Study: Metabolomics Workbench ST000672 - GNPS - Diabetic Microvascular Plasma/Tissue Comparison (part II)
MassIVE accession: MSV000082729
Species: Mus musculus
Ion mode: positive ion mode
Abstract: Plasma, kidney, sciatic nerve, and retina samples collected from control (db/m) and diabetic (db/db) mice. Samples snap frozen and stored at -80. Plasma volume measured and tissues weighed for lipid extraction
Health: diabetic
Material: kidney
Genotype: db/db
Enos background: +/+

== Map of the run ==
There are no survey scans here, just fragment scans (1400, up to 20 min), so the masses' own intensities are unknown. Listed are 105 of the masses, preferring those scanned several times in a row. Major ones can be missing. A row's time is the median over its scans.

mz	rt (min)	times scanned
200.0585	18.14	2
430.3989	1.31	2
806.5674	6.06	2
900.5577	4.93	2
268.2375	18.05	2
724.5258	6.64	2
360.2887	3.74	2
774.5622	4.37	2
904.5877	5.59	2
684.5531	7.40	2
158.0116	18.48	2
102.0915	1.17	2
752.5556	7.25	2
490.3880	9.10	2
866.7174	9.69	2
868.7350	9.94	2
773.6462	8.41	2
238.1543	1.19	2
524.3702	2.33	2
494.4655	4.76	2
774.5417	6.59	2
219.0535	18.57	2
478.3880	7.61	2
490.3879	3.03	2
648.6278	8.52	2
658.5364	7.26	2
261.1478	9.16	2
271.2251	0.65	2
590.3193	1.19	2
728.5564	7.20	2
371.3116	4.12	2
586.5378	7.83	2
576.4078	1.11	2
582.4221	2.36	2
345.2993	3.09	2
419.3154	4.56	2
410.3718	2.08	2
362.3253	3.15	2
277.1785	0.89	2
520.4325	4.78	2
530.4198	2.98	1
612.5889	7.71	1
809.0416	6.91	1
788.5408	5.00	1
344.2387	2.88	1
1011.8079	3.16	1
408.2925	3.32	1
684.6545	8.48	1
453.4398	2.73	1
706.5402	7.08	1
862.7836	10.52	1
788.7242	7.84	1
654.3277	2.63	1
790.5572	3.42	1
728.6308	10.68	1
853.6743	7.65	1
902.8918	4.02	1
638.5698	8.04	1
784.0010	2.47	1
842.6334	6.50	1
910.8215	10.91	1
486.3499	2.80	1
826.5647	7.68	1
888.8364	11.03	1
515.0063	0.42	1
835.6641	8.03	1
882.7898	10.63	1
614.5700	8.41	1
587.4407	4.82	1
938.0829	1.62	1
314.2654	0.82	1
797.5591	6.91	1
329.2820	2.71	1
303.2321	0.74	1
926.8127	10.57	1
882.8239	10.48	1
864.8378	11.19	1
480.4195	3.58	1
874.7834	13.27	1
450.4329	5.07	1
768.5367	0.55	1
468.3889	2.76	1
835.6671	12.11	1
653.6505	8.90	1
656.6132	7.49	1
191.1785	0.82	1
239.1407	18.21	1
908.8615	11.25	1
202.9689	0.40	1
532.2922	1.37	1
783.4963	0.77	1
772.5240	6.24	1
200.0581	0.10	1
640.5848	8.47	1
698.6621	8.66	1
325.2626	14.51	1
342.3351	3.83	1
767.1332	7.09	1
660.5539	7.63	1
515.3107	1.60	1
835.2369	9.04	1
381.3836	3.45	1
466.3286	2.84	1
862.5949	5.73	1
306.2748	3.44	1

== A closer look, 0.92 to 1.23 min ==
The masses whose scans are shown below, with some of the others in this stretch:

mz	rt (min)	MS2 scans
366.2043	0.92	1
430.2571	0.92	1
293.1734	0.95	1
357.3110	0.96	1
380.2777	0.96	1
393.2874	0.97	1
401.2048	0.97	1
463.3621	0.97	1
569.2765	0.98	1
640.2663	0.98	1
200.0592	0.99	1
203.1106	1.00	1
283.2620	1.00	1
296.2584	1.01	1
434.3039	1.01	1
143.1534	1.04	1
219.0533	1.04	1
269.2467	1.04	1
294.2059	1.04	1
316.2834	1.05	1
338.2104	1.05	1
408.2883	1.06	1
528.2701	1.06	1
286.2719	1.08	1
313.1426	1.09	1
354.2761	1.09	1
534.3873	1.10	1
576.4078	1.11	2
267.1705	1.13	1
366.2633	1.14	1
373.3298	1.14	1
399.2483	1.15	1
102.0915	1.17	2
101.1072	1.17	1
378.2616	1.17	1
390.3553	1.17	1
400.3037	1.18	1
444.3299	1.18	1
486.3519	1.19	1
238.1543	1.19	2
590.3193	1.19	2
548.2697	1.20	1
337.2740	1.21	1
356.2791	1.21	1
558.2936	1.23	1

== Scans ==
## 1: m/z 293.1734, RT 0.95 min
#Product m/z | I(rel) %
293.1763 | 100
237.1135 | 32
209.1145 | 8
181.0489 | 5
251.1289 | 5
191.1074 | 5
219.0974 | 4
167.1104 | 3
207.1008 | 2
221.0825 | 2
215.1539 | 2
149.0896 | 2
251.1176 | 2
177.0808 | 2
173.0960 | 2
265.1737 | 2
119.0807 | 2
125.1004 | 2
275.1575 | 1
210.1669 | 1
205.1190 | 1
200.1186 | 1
Likely formula C17H24O4 ([M+H]+, ion C17H25O4+). (p = 0.78).
Annotated peaks:
173.0960: C12H13O+
181.0489: C9H9O4+
191.1074: C12H15O2+
207.1008: C12H15O3+ (C5H10O lost)
221.0825: C12H13O4+ (C5H12 lost)
237.1135: C13H17O4+ (C4H8 lost)
251.1289: C14H19O4+ (C3H6 lost)
293.1763: C17H25O4+ (precursor)

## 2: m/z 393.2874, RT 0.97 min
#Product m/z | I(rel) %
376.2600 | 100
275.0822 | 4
Formula candidates: C21H37N4O3+, score 0.29.

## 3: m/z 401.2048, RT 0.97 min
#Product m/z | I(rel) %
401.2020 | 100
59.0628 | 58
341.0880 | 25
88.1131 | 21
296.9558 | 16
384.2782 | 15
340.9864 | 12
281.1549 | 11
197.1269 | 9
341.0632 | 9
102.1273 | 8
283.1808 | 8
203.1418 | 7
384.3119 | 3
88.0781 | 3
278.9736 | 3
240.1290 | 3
By mass alone: 102.1273 C6H16N+, 88.1131 C5H14N+.

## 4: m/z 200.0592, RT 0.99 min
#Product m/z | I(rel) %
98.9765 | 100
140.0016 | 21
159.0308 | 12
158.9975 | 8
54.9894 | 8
Likely calcium adduct ion: CaC7H14NO3+. (p = 0.58)

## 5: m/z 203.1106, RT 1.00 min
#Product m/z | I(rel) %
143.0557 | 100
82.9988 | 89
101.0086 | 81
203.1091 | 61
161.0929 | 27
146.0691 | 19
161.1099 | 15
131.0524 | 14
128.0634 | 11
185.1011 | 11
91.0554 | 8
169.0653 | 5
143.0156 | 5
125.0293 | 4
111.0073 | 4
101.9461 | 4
Neutral losses: H2O to 185.1011.

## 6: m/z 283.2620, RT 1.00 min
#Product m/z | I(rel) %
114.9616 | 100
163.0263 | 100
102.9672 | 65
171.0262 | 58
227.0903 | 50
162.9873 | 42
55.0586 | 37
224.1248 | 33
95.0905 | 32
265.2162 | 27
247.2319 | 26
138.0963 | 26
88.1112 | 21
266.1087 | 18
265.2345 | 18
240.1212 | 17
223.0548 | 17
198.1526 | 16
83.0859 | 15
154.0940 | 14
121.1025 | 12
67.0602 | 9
Ion formula probably C18H35O2+.

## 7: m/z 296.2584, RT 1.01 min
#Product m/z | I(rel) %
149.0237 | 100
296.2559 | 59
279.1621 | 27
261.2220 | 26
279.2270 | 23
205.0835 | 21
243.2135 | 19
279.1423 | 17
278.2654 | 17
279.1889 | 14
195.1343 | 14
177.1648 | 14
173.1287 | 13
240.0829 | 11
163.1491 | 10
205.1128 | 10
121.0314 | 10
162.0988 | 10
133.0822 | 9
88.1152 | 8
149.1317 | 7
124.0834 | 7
Neutral losses: H2O + NH3 to 261.2220. By mass alone: 163.1491 C12H19+.

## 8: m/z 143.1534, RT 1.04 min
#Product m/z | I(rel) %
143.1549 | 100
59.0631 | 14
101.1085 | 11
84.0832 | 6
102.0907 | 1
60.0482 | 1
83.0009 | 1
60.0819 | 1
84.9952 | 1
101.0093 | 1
Likely formula C8H18N2 ([M+H]+, ion C8H19N2+).

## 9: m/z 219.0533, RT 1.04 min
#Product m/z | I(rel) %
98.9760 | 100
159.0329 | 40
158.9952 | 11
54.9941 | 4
Reads as metal adduct ion. (p = 0.60)

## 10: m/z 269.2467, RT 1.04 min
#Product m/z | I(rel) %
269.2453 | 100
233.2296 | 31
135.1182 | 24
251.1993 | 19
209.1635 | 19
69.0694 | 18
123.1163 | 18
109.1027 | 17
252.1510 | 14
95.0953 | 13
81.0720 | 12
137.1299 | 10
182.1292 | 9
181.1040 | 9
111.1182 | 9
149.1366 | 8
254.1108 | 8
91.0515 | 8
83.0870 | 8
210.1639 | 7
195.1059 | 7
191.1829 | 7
By mass alone: 69.0694 C5H9+.

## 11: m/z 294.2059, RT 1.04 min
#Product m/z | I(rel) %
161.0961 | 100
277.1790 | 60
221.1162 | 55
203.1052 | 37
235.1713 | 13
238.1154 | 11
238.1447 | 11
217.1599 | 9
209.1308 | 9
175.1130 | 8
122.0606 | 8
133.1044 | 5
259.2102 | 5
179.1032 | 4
The ion is C17H28NO3+. (p = 1.00).
Annotated peaks:
122.0606: C7H8NO+
161.0961: C11H13O+
175.1130: C12H15O+
217.1599: C15H21O+ (C2H7NO2 lost)
221.1162: C13H17O3+ (C4H11N lost)
238.1447: C13H20NO3+ (C4H8 lost)
277.1790: C17H25O3+ (NH3 lost)

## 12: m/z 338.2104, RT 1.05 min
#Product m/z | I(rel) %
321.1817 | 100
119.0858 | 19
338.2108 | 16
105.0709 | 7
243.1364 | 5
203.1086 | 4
By mass alone: 119.0858 C9H11+, 105.0709 C8H9+.

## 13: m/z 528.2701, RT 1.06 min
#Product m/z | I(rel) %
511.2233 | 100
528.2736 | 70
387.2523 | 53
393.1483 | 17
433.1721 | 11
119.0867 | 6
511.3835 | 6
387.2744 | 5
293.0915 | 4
Neutral losses: C2H8NO4P to 387.2523. By mass alone: 119.0867 C9H11+.

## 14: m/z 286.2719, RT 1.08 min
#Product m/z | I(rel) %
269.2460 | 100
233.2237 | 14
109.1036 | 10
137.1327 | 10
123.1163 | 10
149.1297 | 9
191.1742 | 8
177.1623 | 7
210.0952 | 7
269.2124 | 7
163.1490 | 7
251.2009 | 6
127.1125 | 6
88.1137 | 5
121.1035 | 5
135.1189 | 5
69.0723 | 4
Ion formula probably C17H36NO2+. Another ion of the same compound would help confirm this. (p = 0.53).
Annotated peaks:
123.1163: C9H15+
127.1125: C8H15O+
137.1327: C10H17+
269.2460: C17H33O2+ (NH3 lost)

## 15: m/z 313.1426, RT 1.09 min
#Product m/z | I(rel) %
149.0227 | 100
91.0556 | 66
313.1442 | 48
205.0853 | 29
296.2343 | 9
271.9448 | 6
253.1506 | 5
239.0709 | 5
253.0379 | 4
Likely Benzyl butyl phthalate, CCCCOC(=O)c1ccccc1C(=O)OCc1ccccc1 or a close isomer (C19H20O4, [M+H]+). A better scan would help confirm this. (p = 0.80).
Annotated peaks:
149.0227: C8H5O3+
205.0853: C12H13O3+
239.0709: C15H11O3+ (C4H10O lost)
313.1442: C19H21O4+ (precursor)

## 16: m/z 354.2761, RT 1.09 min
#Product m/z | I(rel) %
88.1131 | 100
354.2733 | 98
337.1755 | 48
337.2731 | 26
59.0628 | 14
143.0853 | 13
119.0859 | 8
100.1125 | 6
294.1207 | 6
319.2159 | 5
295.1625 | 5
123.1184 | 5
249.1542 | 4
By mass alone: 143.0853 C11H11+, 119.0859 C9H11+, 100.1125 C6H14N+, 88.1131 C5H14N+.

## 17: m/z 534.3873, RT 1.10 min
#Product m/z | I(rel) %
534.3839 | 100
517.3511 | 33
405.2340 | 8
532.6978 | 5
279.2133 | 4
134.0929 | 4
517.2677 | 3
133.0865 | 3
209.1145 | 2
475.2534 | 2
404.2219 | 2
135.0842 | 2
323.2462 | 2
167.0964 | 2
Ion formula probably C28H54NO8+. The selected precursor is its M+2 isotope peak.

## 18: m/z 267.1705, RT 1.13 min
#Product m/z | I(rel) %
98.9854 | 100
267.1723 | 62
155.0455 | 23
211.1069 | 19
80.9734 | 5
[M+H]+ of C12H27O4P; best candidate, uncertain: Tributyl phosphate, CCCCOP(=O)(OCCCC)OCCCC. (p = 0.69). Likely class: Organic phosphoric acids and derivatives. A better scan would help confirm this.
Annotated peaks:
80.9734: H2O3P+
98.9854: H4O4P+
267.1723: C12H28O4P+ (precursor)
Possible structures for C12H27O4P [M+H]+ (probability):
Tributyl phosphate, CCCCOP(=O)(OCCCC)OCCCC: 69%
Triisobutyl phosphate, CC(C)COP(=O)(OCC(C)C)OCC(C)C: 5%
not listed: 26%

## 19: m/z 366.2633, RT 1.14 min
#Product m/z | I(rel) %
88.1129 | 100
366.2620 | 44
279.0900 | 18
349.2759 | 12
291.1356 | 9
Ion formula probably C21H36NO4+. A better scan would help confirm this. (p = 0.83).
Annotated peaks:
88.1129: C5H14N+
366.2620: C21H36NO4+ (precursor)

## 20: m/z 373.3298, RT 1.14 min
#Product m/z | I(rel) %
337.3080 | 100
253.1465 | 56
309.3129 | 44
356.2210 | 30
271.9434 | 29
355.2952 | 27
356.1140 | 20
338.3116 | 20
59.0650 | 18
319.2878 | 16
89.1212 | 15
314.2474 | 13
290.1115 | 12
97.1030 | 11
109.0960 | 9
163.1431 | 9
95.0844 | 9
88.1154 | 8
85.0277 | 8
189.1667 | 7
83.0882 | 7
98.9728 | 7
Ion formula probably C22H45O4+. Another ion of the same compound would help confirm this.

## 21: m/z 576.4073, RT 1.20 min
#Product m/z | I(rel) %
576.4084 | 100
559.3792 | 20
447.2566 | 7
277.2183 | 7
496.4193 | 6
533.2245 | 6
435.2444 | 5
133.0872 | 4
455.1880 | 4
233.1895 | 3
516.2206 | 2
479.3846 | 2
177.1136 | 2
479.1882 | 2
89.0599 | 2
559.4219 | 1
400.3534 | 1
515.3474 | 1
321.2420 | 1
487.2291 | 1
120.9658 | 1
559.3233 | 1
The ion is C30H58NO9+. A better scan would help confirm this.

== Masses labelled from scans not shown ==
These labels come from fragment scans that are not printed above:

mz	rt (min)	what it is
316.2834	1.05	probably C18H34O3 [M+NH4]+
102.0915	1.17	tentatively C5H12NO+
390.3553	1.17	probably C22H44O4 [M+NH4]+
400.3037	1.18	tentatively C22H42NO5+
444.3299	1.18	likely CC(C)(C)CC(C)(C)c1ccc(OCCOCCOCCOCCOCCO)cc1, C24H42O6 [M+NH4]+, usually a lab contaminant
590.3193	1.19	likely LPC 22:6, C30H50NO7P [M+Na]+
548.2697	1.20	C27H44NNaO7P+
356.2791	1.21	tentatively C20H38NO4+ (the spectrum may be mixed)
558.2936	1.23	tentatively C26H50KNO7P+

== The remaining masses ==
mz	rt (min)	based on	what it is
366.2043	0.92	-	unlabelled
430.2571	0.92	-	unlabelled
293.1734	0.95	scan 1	probably C17H24O4 [M+H]+
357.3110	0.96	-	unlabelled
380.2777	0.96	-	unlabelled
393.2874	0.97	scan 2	unlabelled
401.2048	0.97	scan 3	unlabelled
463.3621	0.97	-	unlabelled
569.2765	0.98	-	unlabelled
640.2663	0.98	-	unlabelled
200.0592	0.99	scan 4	probably a calcium adduct ion
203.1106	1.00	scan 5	unlabelled
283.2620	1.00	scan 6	tentatively C18H35O2+
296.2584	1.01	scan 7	unlabelled
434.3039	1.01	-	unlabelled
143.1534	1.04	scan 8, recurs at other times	probably C8H18N2 [M+H]+ (perhaps background, or a peak's tail)
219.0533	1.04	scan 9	probably a metal adduct ion
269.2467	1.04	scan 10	unlabelled
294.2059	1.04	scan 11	C17H28NO3+
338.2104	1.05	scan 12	unlabelled
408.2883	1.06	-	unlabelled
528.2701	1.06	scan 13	unlabelled
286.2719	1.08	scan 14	tentatively C17H36NO2+
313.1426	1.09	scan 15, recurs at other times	likely Benzyl butyl phthalate or an isomer, C19H20O4 [M+H]+, usually a lab contaminant (perhaps background, or a peak's tail)
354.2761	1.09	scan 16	unlabelled
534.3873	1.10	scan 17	perhaps an isotope peak of C28H54NO8+
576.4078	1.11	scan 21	probably C30H58NO9+
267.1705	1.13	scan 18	tentatively Tributyl phosphate, C12H27O4P [M+H]+, usually a lab contaminant
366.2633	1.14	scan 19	tentatively C21H36NO4+
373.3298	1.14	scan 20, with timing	probably [M+H]+ of the molecule that gives 390.3553 (C22H44O4)
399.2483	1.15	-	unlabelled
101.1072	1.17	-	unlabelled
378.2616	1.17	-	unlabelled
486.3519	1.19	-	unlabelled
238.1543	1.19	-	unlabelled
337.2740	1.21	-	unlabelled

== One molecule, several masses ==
- At 1.17 min, 2 masses probably come from one molecule, C22H44O4: 390.3553 [M+NH4]+ and 373.3298 [M+H]+.